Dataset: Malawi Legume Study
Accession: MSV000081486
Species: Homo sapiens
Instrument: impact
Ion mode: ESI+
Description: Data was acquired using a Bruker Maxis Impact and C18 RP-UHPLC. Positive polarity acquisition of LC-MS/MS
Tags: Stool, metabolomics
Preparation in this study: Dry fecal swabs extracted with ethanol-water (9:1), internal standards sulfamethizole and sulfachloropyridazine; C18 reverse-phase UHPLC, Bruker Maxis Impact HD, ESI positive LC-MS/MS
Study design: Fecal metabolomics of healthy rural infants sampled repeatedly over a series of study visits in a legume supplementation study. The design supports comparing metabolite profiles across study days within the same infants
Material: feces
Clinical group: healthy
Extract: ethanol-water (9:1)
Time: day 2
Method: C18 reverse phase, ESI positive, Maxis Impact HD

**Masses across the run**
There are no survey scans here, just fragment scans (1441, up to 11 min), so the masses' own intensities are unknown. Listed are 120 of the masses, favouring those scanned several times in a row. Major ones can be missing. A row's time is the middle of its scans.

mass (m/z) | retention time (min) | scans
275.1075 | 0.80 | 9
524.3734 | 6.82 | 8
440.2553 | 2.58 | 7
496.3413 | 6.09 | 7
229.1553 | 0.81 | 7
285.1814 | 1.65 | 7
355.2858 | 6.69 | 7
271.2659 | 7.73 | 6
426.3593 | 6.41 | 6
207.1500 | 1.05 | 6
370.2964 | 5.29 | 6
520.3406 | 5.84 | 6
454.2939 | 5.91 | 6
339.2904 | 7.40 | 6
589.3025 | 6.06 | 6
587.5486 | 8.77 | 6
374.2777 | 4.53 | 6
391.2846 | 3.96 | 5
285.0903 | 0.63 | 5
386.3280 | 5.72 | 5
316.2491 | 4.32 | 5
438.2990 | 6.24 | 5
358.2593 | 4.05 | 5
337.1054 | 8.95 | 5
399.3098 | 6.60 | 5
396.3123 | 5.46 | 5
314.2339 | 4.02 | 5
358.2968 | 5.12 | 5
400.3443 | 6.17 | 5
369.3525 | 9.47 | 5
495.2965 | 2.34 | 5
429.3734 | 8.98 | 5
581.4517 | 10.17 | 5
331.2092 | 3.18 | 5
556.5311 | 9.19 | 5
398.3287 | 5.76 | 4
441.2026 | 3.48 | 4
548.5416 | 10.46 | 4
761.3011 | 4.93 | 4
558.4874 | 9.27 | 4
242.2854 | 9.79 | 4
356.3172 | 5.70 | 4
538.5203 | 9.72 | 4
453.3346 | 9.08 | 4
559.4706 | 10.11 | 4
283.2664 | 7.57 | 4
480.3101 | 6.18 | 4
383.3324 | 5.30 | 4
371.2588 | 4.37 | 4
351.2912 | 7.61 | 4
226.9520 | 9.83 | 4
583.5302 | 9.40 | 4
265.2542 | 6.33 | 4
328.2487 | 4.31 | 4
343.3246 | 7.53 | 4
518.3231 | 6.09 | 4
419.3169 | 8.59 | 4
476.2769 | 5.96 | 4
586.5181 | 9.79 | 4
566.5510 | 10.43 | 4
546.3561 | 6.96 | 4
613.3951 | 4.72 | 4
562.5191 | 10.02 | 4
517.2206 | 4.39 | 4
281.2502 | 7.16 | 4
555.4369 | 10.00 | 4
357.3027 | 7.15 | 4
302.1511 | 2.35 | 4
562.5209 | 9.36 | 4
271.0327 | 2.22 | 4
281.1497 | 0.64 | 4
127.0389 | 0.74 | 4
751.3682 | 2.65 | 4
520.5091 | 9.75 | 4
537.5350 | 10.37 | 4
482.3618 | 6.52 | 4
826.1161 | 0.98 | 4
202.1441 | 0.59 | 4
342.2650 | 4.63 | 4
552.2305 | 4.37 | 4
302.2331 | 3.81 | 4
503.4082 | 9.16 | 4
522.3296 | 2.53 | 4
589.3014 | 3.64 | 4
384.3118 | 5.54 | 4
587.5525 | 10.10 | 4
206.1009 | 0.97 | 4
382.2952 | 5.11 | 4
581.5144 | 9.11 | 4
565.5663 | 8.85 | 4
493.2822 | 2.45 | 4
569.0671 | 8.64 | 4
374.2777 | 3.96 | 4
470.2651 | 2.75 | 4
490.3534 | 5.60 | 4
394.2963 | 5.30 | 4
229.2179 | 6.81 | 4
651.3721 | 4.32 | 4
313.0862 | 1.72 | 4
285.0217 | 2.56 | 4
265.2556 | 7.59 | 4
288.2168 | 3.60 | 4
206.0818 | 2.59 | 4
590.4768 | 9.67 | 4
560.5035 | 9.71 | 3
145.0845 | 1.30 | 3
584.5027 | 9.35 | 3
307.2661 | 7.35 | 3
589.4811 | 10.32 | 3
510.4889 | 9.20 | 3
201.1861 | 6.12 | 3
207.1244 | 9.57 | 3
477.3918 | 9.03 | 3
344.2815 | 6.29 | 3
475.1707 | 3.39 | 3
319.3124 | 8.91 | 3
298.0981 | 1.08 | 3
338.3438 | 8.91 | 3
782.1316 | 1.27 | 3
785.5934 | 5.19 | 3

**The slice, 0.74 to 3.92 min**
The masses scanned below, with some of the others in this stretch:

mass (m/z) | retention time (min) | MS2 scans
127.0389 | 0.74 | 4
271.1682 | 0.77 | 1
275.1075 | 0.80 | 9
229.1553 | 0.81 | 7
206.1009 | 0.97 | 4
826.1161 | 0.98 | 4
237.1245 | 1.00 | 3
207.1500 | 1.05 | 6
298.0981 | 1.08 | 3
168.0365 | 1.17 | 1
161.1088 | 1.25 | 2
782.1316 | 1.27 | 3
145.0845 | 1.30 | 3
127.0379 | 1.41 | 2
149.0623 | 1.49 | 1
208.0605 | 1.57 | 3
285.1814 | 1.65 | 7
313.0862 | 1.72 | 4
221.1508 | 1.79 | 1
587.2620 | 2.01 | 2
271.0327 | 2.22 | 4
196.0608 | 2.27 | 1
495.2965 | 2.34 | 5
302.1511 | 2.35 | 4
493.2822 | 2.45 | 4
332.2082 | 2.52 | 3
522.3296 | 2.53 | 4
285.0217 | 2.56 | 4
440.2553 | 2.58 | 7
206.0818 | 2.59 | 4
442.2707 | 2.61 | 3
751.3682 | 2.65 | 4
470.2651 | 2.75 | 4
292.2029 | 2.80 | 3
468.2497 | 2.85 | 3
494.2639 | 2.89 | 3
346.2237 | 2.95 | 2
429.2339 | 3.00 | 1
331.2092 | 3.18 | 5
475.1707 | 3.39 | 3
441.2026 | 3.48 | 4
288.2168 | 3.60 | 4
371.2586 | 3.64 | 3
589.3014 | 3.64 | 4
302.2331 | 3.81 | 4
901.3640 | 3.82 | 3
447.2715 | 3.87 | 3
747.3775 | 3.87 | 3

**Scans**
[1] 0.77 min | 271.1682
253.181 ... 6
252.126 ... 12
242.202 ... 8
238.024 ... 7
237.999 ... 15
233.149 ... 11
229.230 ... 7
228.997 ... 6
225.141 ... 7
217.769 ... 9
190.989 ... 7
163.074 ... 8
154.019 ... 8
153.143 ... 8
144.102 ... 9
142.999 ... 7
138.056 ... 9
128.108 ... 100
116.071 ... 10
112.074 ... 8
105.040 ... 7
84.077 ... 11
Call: Ion C13H23N2O4+, likely [M+H]+ of C13H22N2O4; structure open. A better scan would help confirm this. Confidence 0.76.
Peak assignments:
  116.071 = C5H10NO2+
  128.108 = C7H14NO+
  138.056 = C7H8NO2+
  144.102 = C7H14NO2+
  233.149 = C10H21N2O4+

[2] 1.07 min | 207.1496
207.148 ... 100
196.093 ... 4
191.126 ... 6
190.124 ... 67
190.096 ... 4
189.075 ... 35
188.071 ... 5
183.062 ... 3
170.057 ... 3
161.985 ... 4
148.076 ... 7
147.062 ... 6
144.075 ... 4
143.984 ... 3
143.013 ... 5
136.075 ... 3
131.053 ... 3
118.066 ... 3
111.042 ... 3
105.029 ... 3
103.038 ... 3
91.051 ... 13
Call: Ion C12H19N2O+, likely [M+H]+ of C12H18N2O; structure open. Confidence 0.70.
Peak assignments:
  118.066 = C8H8N+
  136.075 = C8H10NO+
  148.076 = C9H10NO+
  190.124 = C12H16NO+
  207.148 = precursor

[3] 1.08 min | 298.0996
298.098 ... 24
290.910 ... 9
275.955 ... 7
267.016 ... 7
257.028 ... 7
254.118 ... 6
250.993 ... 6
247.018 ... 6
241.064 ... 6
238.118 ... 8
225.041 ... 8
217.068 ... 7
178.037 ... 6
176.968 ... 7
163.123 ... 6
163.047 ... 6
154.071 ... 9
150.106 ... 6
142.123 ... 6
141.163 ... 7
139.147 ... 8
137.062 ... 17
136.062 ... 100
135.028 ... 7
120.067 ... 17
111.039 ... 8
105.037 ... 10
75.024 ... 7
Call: Tentatively 5'-methylthioadenosine, CSCC1OC(n2cnc3c(N)ncnc32)C(O)C1O or a related isomer (C11H15N5O3S, [M+H]+). Confidence 0.56.
Peak assignments:
  105.037 = C4H9OS+
  120.067 = C4H10NO3+
  136.062 = C5H6N5+
  142.123 = C8H16NO+
  163.123 = C10H15N2+
  238.118 = C11H16N3O3+
  241.064 = C10H13N2O3S+
  298.098 = precursor
Candidates for C11H15N5O3S [M+H]+, with the chance of each:
  5'-methylthioadenosine, CSCC1OC(n2cnc3c(N)ncnc32)C(O)C1O: 36%
  other: 64%

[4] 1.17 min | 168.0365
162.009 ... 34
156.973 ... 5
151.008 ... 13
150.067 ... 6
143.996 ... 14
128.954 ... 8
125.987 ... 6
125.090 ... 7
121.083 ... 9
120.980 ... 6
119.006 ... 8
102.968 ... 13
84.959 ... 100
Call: Reads as inorganic or metal-containing ion. Confidence 0.80.

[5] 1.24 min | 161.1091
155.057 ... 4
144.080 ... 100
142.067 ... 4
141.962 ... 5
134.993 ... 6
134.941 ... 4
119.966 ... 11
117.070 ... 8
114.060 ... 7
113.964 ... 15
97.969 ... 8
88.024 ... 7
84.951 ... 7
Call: Ion C10H13N2+, likely [M+H]+ of C10H12N2; structure open. Confidence 0.70.
Peak assignments:
  117.070 = C9H9+
  144.080 = C10H10N+
Candidates for C10H12N2 [M+H]+, with the chance of each:
  Anatabine, C1=CCC(c2cccnc2)NC1: 13%
  other: 87%

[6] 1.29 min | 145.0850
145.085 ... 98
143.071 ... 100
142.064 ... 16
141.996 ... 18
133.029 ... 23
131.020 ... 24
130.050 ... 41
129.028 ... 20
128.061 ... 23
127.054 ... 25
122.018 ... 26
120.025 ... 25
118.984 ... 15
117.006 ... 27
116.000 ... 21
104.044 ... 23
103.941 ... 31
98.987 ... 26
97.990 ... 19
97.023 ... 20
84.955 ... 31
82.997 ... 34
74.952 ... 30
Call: Ion formula probably C7H13O3+. A better scan would help confirm this.

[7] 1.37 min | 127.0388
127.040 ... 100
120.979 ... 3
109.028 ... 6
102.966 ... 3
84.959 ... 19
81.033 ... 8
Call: Composition C6H7O3+; not identified further.

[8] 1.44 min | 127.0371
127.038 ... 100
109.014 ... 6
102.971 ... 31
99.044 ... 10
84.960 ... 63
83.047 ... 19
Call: Reads as inorganic or metal-containing ion. A better scan would help confirm this. Confidence 0.69.

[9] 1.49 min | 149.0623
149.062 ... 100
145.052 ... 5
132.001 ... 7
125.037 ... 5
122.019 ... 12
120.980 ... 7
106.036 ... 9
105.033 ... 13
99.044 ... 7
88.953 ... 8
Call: Ion formula probably C6H13O2S+. A better scan would help confirm this.

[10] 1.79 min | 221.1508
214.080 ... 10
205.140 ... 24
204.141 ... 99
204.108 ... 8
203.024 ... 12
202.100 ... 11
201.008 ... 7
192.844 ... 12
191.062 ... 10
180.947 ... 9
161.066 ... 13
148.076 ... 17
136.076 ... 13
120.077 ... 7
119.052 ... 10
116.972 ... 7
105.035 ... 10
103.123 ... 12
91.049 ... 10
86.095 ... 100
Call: By mass alone: 103.123 C5H15N2+, 86.095 C5H12N+. Often a marker: 86.095 (leucine or isoleucine immonium); isomers are possible. No confident formula. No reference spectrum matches.

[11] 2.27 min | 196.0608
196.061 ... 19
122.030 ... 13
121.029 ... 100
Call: Composition C9H10NO4+; not identified further. A better scan would help confirm this. Confidence 0.98.
Peak assignments:
  121.029 = C7H5O2+
  196.061 = precursor

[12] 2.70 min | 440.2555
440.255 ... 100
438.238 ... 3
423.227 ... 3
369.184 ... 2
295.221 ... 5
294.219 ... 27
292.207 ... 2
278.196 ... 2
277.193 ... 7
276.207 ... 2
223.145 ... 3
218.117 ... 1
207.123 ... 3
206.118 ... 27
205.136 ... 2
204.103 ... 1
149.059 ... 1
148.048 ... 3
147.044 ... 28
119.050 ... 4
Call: Composition C25H34N3O4+; not identified further. Confidence 1.00.
Peak assignments:
  119.050 = C8H7O+
  147.044 = C9H7O2+
  149.059 = C9H9O2+
  204.103 = C12H14NO2+
  205.136 = C12H17N2O+
  206.118 = C12H16NO2+
  218.117 = C13H16NO2+
  223.145 = C12H19N2O2+
  276.207 = C16H26N3O+
  292.207 = C21H26N+
  294.219 = C16H28N3O2+
  423.227 = C25H31N2O4+
  440.255 = precursor

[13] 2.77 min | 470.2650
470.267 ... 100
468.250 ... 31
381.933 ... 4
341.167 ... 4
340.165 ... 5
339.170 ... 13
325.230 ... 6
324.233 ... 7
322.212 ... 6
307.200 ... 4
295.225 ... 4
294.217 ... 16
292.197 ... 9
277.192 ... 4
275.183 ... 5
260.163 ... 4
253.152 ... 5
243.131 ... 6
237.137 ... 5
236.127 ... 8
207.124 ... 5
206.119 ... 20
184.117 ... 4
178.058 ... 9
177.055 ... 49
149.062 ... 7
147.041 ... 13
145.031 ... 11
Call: Ion C26H36N3O5+, likely [M+H]+ of C26H35N3O5; structure open. Confidence 0.91.
Peak assignments:
  147.041 = C4H7N2O4+
  177.055 = C10H9O3+
  206.119 = C12H16NO2+
  236.127 = C13H18NO3+
  237.137 = C16H17N2+
  253.152 = C13H21N2O3+
  275.183 = C14H27O5+
  277.192 = C16H25N2O2+
  294.217 = C16H28N3O2+
  307.200 = C17H27N2O3+
  322.212 = C17H28N3O3+
  324.233 = C22H30NO+
  325.230 = C21H29N2O+
  339.170 = C20H23N2O3+
  340.165 = C19H22N3O3+
  341.167 = C23H21N2O+
  470.267 = precursor

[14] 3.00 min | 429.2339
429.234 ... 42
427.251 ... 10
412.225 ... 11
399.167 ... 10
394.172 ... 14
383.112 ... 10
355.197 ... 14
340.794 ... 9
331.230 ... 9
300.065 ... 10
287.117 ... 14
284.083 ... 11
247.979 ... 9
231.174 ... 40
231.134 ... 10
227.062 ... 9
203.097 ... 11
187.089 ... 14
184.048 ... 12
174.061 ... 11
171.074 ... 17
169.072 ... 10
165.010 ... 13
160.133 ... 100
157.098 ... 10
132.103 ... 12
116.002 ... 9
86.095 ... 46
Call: By mass alone: 132.103 C6H14NO2+, 86.095 C5H12N+. Often a marker: 86.095 (leucine or isoleucine immonium); isomers are possible. No confident formula. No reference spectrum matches.

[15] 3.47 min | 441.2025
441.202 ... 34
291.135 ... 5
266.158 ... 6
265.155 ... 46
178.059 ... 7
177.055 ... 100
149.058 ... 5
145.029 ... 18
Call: [M+H]+ of Diferuloyl putrescine (C24H28N2O6); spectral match. COc1cc(C=CC(=O)NCCCCNC(=O)C=Cc2ccc(O)c(OC)c2)ccc1O.
Peak assignments:
  145.029 = C9H5O2+
  177.055 = C10H9O3+ feruloyl acylium
  265.155 = C14H21N2O3+ (*NCCCCNC(=O)C=Cc1ccc(O)c(OC)c1)
  441.202 = precursor

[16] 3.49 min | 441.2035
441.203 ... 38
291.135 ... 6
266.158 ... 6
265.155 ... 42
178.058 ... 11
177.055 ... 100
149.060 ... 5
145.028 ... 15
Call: Putatively Diferuloyl putrescine (C24H28N2O6, [M+H]+): COc1cc(C=CC(=O)NCCCCNC(=O)C=Cc2ccc(O)c(OC)c2)ccc1O Stereochemistry is not determined.
Peak assignments:
  145.028 = C9H5O2+
  149.060 = C9H9O2+ (*C=Cc1ccc(O)c(OC)c1)
  177.055 = C10H9O3+ feruloyl acylium
  265.155 = C14H21N2O3+ (*NCCCCNC(=O)C=Cc1ccc(O)c(OC)c1)
  441.203 = precursor

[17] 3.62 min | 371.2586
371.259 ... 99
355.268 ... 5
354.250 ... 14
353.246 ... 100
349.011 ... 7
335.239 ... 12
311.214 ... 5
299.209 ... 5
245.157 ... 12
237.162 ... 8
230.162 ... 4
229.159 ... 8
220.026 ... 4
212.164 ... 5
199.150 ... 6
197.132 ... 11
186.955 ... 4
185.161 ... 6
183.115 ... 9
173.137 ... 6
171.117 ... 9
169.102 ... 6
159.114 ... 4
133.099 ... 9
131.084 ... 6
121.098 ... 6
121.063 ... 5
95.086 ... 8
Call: Composition C24H35O3+; not identified further. Confidence 0.99.
Peak assignments:
  95.086 = C7H11+
  121.063 = C8H9O+
  169.102 = C13H13+
  171.117 = C13H15+
  183.115 = C14H15+
  197.132 = C15H17+
  199.150 = C15H19+
  229.159 = C16H21O+
  237.162 = C18H21+
  335.239 = C24H31O+
  353.246 = C24H33O2+
  371.259 = precursor

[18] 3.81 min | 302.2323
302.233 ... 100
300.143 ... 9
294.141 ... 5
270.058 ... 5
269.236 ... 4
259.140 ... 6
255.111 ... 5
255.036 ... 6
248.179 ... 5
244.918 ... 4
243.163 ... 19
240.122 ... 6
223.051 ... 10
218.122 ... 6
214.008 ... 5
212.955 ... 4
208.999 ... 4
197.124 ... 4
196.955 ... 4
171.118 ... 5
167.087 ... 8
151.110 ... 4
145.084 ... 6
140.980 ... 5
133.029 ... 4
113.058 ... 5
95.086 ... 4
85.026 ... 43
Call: Ion formula probably C16H32NO4+. A better scan would help confirm this.

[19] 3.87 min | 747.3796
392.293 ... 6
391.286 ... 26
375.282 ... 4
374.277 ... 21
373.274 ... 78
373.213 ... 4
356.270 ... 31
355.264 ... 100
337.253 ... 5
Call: Ion C36H59O16+, likely [M+H]+ of C36H58O16; structure open. Confidence 0.97.
Peak assignments:
  337.253 = C24H33O+
  355.264 = C24H35O2+
  373.213 = C26H29O2+
  373.274 = C24H37O3+
  391.286 = C24H39O4+
Candidates for C36H58O16 [M+H]+, with the chance of each:
  CC(CCC(=O)O)C1CCC2C3C(O)CC4CC(OC5OC(C(=O)O)C(OC6OC(CO)C(O)C(O)C6O)C(O)C5O)CCC4(C)C3CC(O)C12C (in silico): 9%
  CC(CCC(=O)O)C1CCC2C3C(O)CC4CC(OC5OC(C(=O)O)C(O)C(OC6OC(CO)C(O)C(O)C6O)C5O)CCC4(C)C3CC(O)C12C (in silico): 7%
  other: 84%

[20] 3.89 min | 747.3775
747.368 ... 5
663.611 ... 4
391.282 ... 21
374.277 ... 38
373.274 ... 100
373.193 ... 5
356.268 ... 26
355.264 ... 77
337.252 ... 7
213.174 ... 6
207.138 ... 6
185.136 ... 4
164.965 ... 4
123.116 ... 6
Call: Ion C36H59O16+, likely [M+H]+ of C36H58O16; structure open. Confidence 0.94.
Peak assignments:
  123.116 = C9H15+
  207.138 = C13H19O2+
  337.252 = C24H33O+
  355.264 = C24H35O2+
  373.193 = C29H25+
  373.274 = C24H37O3+
  391.282 = C24H39O4+
Candidates for C36H58O16 [M+H]+, with the chance of each:
  CC(CCC(=O)O)C1CCC2C3C(O)CC4CC(OC5OC(C(=O)O)C(OC6OC(CO)C(O)C(O)C6O)C(O)C5O)CCC4(C)C3CC(O)C12C (in silico): 9%
  CC(CCC(=O)O)C1CCC2C3C(O)CC4CC(OC5OC(C(=O)O)C(O)C(OC6OC(CO)C(O)C(O)C6O)C5O)CCC4(C)C3CC(O)C12C (in silico): 7%
  other: 84%

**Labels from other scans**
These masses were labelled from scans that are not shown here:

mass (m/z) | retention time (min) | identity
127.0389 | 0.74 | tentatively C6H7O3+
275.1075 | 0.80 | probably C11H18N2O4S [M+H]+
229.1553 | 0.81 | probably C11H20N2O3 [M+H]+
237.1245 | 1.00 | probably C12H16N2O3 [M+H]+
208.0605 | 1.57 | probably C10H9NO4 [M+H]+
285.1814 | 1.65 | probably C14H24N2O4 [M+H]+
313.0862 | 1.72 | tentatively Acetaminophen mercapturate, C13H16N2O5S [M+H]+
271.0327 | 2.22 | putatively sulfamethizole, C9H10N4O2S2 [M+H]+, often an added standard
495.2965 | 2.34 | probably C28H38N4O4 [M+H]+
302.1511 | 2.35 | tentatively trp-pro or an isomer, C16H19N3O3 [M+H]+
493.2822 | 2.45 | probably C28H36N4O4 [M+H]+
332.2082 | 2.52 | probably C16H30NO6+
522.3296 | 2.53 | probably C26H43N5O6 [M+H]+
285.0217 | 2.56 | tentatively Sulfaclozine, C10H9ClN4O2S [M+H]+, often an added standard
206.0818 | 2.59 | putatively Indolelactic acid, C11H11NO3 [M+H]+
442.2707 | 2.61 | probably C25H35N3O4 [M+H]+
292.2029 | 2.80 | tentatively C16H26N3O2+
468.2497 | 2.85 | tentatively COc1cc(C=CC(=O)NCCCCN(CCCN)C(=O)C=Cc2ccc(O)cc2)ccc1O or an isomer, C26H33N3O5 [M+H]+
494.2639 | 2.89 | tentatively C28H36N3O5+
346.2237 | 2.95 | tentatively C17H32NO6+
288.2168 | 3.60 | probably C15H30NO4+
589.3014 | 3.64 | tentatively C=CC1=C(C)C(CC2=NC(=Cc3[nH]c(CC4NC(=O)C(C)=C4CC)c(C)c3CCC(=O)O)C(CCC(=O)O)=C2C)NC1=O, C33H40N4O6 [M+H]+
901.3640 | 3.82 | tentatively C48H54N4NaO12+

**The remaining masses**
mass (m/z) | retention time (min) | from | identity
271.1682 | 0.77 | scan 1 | probably C13H22N2O4 [M+H]+
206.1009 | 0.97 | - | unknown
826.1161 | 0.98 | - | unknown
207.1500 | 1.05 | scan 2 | probably C12H18N2O [M+H]+
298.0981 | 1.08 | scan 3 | tentatively 5'-methylthioadenosine or an isomer, C11H15N5O3S [M+H]+
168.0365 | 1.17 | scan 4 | probably an inorganic or metal-containing ion
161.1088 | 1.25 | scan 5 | probably C10H12N2 [M+H]+
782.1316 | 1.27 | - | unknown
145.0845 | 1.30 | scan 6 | tentatively C7H13O3+
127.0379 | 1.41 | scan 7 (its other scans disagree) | probably C6H7O3+
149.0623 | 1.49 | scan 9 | tentatively C6H13O2S+
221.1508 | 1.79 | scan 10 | unknown
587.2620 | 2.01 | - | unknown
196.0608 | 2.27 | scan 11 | probably C9H10NO4+
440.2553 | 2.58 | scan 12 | C25H34N3O4+
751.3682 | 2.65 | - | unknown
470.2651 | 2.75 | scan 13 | probably C26H35N3O5 [M+H]+
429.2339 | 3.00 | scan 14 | unknown
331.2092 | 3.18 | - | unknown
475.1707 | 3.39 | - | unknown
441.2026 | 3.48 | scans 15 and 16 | putatively Diferuloyl putrescine, C24H28N2O6 [M+H]+
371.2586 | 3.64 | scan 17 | C24H35O3+
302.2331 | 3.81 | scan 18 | tentatively C16H32NO4+
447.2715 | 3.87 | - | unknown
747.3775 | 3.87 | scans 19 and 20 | probably C36H58O16 [M+H]+